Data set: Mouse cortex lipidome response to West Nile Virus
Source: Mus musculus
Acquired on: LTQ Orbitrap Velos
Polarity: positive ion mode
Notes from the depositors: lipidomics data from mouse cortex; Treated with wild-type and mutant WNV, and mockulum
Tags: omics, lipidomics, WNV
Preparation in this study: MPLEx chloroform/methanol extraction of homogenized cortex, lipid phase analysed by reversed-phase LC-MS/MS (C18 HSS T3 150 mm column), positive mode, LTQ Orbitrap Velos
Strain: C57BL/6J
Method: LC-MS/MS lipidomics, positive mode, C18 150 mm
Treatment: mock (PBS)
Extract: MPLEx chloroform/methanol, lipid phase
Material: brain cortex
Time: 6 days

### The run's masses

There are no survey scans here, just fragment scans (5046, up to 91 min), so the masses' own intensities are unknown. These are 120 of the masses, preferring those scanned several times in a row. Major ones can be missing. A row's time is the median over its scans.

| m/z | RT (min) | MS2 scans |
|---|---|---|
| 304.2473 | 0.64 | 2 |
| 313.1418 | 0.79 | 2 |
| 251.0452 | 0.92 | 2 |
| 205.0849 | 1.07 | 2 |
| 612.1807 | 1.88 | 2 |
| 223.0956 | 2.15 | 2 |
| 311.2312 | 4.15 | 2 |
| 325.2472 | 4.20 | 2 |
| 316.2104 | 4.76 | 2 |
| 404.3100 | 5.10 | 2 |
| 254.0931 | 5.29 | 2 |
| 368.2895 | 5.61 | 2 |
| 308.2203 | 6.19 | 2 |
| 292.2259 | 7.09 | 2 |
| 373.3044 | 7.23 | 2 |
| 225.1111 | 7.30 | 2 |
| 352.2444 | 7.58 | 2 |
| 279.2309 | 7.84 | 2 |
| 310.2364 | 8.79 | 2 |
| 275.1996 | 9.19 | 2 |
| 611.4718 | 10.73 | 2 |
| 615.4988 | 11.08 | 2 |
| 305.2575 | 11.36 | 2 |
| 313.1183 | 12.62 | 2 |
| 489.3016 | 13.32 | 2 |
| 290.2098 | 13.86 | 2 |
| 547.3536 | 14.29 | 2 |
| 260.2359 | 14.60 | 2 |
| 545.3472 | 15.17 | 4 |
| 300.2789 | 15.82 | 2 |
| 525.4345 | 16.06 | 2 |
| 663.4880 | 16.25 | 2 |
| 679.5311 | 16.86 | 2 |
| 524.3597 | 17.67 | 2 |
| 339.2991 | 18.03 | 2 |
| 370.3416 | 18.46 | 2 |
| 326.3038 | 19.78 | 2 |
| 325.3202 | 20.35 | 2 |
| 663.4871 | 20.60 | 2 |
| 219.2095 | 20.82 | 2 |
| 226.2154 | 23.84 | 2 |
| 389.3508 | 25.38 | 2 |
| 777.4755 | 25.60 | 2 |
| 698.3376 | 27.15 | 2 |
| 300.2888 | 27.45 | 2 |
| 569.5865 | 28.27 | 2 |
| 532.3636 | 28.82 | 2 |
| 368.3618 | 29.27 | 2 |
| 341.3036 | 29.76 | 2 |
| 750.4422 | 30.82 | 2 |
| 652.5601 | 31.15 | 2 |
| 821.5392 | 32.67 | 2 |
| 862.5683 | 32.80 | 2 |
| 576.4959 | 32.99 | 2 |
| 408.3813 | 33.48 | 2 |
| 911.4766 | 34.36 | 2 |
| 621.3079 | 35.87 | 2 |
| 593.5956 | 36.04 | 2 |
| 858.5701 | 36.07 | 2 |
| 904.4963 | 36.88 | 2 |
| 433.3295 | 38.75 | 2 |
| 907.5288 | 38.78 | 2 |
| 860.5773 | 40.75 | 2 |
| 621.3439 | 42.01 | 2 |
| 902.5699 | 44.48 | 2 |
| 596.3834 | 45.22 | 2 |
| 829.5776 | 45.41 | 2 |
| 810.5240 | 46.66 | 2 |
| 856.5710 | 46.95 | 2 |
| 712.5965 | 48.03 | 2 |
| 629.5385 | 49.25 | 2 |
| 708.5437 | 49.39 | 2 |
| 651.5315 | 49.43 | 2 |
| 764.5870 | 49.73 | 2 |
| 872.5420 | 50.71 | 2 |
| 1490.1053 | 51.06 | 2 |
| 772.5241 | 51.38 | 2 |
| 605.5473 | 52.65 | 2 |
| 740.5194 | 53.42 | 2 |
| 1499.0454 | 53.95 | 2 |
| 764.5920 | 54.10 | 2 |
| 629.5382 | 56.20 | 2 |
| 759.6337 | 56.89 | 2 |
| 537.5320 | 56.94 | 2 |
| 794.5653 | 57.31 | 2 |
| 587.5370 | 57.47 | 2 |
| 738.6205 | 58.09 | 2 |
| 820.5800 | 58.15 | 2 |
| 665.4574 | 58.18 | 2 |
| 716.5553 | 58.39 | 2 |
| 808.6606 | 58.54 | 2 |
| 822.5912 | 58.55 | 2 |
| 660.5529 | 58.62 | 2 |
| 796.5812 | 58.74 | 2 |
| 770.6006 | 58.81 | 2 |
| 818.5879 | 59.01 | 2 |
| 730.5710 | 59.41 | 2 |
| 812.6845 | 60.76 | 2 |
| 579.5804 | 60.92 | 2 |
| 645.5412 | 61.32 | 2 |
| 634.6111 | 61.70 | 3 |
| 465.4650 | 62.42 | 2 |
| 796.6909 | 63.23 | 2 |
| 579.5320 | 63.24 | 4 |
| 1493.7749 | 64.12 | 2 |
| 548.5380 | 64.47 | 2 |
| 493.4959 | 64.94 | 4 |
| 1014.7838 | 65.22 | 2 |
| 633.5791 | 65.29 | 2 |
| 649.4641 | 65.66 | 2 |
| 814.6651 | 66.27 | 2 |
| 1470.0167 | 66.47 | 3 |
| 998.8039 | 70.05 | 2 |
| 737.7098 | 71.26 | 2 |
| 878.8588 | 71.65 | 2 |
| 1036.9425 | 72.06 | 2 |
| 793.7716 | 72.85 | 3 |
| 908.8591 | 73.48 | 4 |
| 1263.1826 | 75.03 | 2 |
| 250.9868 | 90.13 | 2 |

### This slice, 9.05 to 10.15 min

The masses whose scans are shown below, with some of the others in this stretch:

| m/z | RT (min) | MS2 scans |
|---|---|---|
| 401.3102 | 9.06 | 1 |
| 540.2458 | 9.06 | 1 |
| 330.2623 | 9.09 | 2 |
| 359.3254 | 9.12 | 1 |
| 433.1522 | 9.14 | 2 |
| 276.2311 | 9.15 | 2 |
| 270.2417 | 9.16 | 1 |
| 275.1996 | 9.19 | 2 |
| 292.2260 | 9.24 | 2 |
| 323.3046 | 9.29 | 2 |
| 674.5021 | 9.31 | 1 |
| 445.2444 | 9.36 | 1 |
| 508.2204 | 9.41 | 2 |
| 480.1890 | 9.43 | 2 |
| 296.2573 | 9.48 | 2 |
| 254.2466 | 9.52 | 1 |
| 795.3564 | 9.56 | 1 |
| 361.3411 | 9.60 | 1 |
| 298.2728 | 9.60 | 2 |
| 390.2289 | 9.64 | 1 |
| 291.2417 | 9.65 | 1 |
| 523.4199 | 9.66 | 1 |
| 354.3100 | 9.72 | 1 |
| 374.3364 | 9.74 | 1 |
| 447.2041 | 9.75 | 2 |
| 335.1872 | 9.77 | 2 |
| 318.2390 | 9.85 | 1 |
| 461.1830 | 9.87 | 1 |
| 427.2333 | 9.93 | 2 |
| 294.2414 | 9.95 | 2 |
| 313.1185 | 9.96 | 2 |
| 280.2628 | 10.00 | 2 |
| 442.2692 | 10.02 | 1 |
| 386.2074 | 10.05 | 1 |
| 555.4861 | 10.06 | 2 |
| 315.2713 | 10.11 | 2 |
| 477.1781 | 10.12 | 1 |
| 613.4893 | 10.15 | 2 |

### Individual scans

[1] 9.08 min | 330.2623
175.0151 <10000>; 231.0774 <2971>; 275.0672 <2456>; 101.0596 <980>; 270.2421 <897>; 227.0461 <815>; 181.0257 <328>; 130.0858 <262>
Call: Best ion formula, uncertain: C18H36NO4+. A better scan would help confirm this. Much of the strong signal is not assigned to this ion.

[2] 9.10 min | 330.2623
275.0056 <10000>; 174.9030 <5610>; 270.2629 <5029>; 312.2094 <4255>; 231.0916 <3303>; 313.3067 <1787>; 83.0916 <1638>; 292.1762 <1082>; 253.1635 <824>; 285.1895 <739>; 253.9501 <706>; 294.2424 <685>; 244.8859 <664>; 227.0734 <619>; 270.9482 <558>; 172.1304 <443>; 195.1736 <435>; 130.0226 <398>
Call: Best ion formula, uncertain: C18H36NO4+. Much of the strong signal is not assigned to this ion.

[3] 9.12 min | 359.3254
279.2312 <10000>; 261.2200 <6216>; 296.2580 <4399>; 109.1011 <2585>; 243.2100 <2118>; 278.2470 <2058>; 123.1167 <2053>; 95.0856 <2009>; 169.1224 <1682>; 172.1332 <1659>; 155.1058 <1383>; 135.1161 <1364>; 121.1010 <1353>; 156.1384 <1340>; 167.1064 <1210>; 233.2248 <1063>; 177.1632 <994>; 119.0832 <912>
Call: By mass alone: 172.1332 C9H18NO2+, 156.1384 C9H18NO+, 135.1161 C10H15+, 123.1167 C9H15+, 121.1010 C9H13+, 109.1011 C8H13+, 95.0856 C7H11+. Candidate ion formulas, none certain: C20H43N2O3+, score 0.14. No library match.

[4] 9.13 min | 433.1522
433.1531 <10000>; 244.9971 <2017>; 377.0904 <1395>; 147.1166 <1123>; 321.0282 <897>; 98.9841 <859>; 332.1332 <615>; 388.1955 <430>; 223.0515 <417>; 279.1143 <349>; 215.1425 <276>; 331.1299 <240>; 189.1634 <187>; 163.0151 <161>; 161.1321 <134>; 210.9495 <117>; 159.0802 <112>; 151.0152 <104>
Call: Precursor loses C4H8 to 377.0904. By mass alone: 161.1321 C12H17+, 147.1166 C11H15+. Candidate ion formulas, none certain: C24H27NaO4P+, score 0.13. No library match.

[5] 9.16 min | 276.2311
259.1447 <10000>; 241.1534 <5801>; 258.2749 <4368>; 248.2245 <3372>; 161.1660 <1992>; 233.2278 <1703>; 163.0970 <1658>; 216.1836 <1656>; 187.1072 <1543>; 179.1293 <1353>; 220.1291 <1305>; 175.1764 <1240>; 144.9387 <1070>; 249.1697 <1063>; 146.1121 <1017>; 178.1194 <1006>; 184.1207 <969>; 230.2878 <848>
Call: Composition C18H30NO+; not identified further. A better scan would help confirm this. Much of the strong signal is not assigned to this ion.

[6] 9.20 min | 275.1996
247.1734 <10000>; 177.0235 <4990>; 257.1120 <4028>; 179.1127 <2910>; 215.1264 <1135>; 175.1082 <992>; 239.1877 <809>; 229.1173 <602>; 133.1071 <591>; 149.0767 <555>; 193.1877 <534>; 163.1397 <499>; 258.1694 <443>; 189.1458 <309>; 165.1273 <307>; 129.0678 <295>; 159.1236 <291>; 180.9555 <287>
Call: Composition C18H27O2+; not identified further. A better scan would help confirm this. Much of the strong signal is not assigned to this ion.

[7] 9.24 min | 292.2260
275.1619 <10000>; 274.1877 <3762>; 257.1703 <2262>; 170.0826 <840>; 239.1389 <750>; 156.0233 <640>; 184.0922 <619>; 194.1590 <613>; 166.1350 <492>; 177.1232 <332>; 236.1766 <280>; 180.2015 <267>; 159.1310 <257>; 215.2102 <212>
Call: Best ion formula, uncertain: C18H30NO2+. Much of the strong signal is not assigned to this ion.

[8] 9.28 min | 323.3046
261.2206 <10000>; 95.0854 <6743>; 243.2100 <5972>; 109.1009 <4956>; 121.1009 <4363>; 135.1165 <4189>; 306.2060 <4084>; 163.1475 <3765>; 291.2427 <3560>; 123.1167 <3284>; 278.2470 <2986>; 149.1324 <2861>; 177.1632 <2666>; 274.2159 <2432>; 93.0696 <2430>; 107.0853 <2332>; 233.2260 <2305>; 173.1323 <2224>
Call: Precursor loses C2H7N to 278.2470. By mass alone: 163.1475 C12H19+, 149.1324 C11H17+, 135.1165 C10H15+, 123.1167 C9H15+, 121.1009 C9H13+, 109.1009 C8H13+, 107.0853 C8H11+, 95.0854 C7H11+, 93.0696 C7H9+. Candidate ion formulas, none certain: C20H39N2O+, score 0.22. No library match.

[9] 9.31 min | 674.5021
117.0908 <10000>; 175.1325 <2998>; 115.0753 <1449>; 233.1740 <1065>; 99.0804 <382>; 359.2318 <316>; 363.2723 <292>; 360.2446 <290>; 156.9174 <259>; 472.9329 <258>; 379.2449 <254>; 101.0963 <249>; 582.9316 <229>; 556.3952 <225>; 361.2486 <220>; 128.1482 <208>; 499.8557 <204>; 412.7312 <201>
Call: Tentatively PPG (11), CC(O)COC(C)COC(C)COC(C)COC(C)COC(C)COC(C)COC(C)COC(C)COC(C)COC(C)CO (C33H68O12, [M+NH4]+). Likely class: Organooxygen compounds.
Annotated peaks: 115.0753 C6H11O2+ | 117.0908 C6H13O2+ | 175.1325 C9H19O3+ | 233.1740 C12H25O4+
Candidates for C33H68O12 [M+NH4]+, with the chance of each: PPG (11), CC(O)COC(C)COC(C)COC(C)COC(C)COC(C)COC(C)COC(C)COC(C)COC(C)COC(C)CO, p=69% | not listed, p=31%

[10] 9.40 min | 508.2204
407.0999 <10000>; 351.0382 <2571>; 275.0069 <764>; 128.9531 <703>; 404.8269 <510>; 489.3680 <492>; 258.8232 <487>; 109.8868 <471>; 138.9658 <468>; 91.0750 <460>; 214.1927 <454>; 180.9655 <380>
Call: Candidate ion formulas, none certain: C22H40NO8P2+, score 0.14. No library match.

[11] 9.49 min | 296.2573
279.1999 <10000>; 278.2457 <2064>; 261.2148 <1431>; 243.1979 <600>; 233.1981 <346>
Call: Composition C18H34NO2+; not identified further. A better scan would help confirm this. Much of the strong signal is not assigned to this ion.

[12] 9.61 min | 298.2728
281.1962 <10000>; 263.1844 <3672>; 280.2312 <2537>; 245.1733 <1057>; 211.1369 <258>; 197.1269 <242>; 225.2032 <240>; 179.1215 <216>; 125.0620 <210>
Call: Composition C18H36NO2+; not identified further. A better scan would help confirm this. Much of the strong signal is not assigned to this ion.

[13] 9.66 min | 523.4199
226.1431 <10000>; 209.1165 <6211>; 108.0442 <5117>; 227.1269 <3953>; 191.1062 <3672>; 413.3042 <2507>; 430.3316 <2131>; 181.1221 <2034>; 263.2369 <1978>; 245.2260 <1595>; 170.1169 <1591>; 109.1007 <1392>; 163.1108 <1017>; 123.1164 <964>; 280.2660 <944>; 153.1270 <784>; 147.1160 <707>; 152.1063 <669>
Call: By mass alone: 153.1270 C10H17O+, 147.1160 C11H15+, 123.1164 C9H15+, 109.1007 C8H13+, 108.0442 C6H6NO+. Candidate ion formulas, none certain: C29H55N4O4+, score 0.10. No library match.

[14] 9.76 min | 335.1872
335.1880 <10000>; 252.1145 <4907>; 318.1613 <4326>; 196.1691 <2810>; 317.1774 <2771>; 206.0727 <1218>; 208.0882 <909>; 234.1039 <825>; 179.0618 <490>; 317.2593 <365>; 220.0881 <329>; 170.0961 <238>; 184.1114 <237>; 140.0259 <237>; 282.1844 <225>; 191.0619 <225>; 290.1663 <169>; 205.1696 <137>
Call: Ion C19H28ClN2O+, likely [M+H]+ of C19H27ClN2O; structure open.
Annotated peaks: 140.0259 C7H7ClN+ loss of C12H21NO | 170.0961 C12H12N+ loss of C7H16ClNO | 179.0618 C11H12Cl+ loss of C8H16N2O | 184.1114 C13H14N+ loss of C6H14ClNO | 191.0619 C12H12Cl+ loss of C7H16N2O | 196.1691 C12H22NO+ loss of C7H6ClN | 206.0727 C12H13ClN+ loss of C7H15NO | 208.0882 C12H15ClN+ loss of C7H13NO | 220.0881 C13H15ClN+ loss of C6H13NO | 234.1039 C14H17ClN+ loss of C5H11NO | 252.1145 C14H19ClNO+ loss of C5H9N | 317.1774 C19H26ClN2+ loss of H2O | 318.1613 C19H25ClNO+ loss of NH3 | 335.1880 C19H28ClN2O+ precursor

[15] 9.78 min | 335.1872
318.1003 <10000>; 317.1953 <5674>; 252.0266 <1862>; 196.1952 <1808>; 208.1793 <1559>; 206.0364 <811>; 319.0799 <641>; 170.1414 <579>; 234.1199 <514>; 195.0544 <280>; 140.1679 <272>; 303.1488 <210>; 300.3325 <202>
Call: Composition C19H28ClN2O+; not identified further. A better scan would help confirm this. Much of the strong signal is not assigned to this ion.

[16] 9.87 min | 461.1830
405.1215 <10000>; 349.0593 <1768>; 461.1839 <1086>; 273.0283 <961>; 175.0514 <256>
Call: Precursor loses C4H8 to 405.1215. Candidate ion formulas, none certain: C21H35O7P2+, score 0.37; C26H31NaO4P+, score 0.12. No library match.

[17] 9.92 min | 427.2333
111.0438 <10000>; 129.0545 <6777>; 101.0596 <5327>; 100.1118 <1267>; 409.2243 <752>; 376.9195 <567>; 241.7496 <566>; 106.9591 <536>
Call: By mass alone: 129.0545 C6H9O3+, 111.0438 C6H7O2+, 101.0596 C5H9O2+, 100.1118 C6H14N+. Candidate ion formulas, none certain: C23H31N4O4+, score 0.14. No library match.

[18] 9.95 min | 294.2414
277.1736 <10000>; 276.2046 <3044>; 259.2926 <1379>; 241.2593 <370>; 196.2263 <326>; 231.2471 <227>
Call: Composition C18H32NO2+; not identified further. A better scan would help confirm this. Much of the strong signal is not assigned to this ion.

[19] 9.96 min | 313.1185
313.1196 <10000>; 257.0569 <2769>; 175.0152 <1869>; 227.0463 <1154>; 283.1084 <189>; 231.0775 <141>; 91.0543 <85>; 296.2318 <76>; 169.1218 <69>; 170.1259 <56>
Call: Precursor loses C4H8 to 257.0569. Candidate ion formulas, none certain: C15H22O5P+, score 0.62; C20H18NaO2+, score 0.17. If right, neutral C15H21O5P, [M+H]+. Assuming C15H22O5P+: assigned ions: 283.1084 C14H20O4P+, 257.0569 C11H14O5P+, 231.0775 C10H16O4P+, 227.0463 C10H12O4P+, 175.0152 C6H8O4P+. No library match.

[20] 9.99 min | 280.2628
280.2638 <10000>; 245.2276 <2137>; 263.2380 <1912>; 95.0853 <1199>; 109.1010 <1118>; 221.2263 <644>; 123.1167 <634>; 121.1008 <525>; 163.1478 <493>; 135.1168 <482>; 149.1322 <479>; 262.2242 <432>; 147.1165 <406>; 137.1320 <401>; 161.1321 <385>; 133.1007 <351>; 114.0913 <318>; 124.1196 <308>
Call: Composition C18H34NO+; not identified further.
Annotated peaks: 95.0853 C7H11+ loss of C11H23NO | 109.1010 C8H13+ loss of C10H21NO | 114.0913 C6H12NO+ loss of C12H22 | 121.1008 C9H13+ loss of C9H21NO | 123.1167 C9H15+ loss of C9H19NO | 133.1007 C10H13+ | 135.1168 C10H15+ loss of C8H19NO | 137.1320 C10H17+ loss of C8H17NO | 147.1165 C11H15+ | 149.1322 C11H17+ loss of C7H17NO | 163.1478 C12H19+ loss of C6H15NO | 221.2263 C16H29+ loss of C2H5NO | 280.2638 C18H34NO+ precursor

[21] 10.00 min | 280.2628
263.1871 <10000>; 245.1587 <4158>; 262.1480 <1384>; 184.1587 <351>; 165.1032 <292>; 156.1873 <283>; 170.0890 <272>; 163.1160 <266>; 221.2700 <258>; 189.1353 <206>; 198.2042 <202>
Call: Composition C18H34NO+; not identified further. A better scan would help confirm this. Much of the strong signal is not assigned to this ion.

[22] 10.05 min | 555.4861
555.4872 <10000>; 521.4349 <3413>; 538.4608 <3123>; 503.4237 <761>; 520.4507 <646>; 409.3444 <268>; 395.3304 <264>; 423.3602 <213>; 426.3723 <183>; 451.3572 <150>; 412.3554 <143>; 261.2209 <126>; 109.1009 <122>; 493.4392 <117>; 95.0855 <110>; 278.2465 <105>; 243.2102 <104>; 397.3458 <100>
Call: Best ion formula, uncertain: C36H63N2O2+. A better scan would help confirm this.

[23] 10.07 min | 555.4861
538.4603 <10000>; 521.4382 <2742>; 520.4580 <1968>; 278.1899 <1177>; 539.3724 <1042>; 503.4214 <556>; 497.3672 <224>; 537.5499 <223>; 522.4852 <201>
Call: Tentatively N-[2-(5-hydroxy-1H-indol-3-yl)ethyl]hexacosanamide, CCCCCCCCCCCCCCCCCCCCCCCCCC(=O)NCCc1c[nH]c2ccc(O)cc12 or a related isomer (C36H62N2O2, [M+H]+). A better scan would help confirm this.
Annotated peaks: 278.1899 C20H24N+ | 538.4603 C36H60NO2+ loss of NH3
Candidates for C36H62N2O2 [M+H]+, with the chance of each: N-[2-(5-hydroxy-1H-indol-3-yl)ethyl]hexacosanamide, CCCCCCCCCCCCCCCCCCCCCCCCCC(=O)NCCc1c[nH]c2ccc(O)cc12, p=31% | not listed, p=69%

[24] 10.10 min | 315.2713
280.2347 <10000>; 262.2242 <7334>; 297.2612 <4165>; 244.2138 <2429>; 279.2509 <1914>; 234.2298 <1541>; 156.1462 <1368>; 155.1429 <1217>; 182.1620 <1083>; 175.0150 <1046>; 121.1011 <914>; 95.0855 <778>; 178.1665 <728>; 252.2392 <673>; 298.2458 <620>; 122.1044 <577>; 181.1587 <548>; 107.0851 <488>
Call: Precursor loses H2O to 297.2612, H2O + NH3 to 280.2347, 2 H2O to 279.2509. By mass alone: 155.1429 C10H19O+, 95.0855 C7H11+. No formula scored well. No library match.

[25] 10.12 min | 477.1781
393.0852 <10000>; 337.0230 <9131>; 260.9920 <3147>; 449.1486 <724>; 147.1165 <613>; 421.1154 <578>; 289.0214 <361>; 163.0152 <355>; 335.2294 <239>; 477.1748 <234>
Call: Ion C21H35O8P2+, likely [M+H]+ of C21H34O8P2; structure open.
Annotated peaks: 147.1165 C11H15+ | 260.9920 C5H11O8P2+ | 337.0230 C11H15O8P2+ loss of C10H20 | 393.0852 C15H23O8P2+ loss of C6H12 | 421.1154 C17H27O8P2+ loss of C4H8 | 449.1486 C19H31O8P2+ loss of C2H4 | 477.1748 C21H35O8P2+ precursor
Candidates for C21H34O8P2 [M+H]+, with the chance of each: CCOP1(=O)OCC2(CO1)COP(=O)(Oc1ccc(C(C)(C)C)cc1C(C)(C)C)OC2 (in silico), p=11% | CCOP1(=O)OCC2(CO1)COP(=O)(Oc1c(C(C)(C)C)cccc1C(C)(C)C)OC2 (in silico), p=4% | not listed, p=85%

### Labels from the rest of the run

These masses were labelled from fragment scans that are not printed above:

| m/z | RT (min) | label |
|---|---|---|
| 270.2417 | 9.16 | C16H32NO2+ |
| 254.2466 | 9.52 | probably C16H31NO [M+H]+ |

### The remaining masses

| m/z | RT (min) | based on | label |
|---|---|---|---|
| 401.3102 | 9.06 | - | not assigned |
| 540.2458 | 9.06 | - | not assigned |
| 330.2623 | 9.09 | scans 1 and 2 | tentatively C18H36NO4+ (the spectrum may be mixed) |
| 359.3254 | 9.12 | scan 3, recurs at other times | not assigned (perhaps background, or a peak's tail) |
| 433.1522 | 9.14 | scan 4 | not assigned |
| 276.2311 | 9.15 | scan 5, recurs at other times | probably C18H30NO+ (the spectrum may be mixed) (perhaps background, or a peak's tail) |
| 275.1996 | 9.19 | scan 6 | probably C18H27O2+ (the spectrum may be mixed) |
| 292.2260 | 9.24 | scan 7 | tentatively C18H30NO2+ (the spectrum may be mixed) |
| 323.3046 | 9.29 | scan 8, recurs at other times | not assigned (perhaps background, or a peak's tail) |
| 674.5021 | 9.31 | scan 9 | tentatively PPG (11), C33H68O12 [M+NH4]+, usually a lab contaminant |
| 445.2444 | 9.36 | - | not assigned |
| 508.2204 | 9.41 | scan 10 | not assigned |
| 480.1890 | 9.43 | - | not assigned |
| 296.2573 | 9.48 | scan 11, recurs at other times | probably C18H34NO2+ (the spectrum may be mixed) (perhaps background, or a peak's tail) |
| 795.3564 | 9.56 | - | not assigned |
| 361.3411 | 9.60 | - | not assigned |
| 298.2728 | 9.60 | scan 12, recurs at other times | probably C18H36NO2+ (the spectrum may be mixed) (perhaps background, or a peak's tail) |
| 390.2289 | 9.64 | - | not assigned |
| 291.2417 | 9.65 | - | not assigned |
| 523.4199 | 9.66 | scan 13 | not assigned |
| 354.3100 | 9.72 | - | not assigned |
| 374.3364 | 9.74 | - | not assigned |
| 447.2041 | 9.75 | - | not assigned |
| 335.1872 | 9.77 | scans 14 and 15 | probably C19H27ClN2O [M+H]+ |
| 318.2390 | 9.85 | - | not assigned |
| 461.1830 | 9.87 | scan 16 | not assigned |
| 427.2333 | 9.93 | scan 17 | not assigned |
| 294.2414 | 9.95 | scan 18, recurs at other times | probably C18H32NO2+ (the spectrum may be mixed) (perhaps background, or a peak's tail) |
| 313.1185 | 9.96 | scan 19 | not assigned |
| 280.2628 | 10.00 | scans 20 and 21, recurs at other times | C18H34NO+ (perhaps background, or a peak's tail) |
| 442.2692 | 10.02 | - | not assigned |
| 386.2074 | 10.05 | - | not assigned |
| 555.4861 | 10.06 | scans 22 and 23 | tentatively N-[2-(5-hydroxy-1H-indol-3-yl)ethyl]hexacosanamide or an isomer, C36H62N2O2 [M+H]+ |
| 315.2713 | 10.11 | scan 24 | not assigned |
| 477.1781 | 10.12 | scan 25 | probably C21H34O8P2 [M+H]+ |
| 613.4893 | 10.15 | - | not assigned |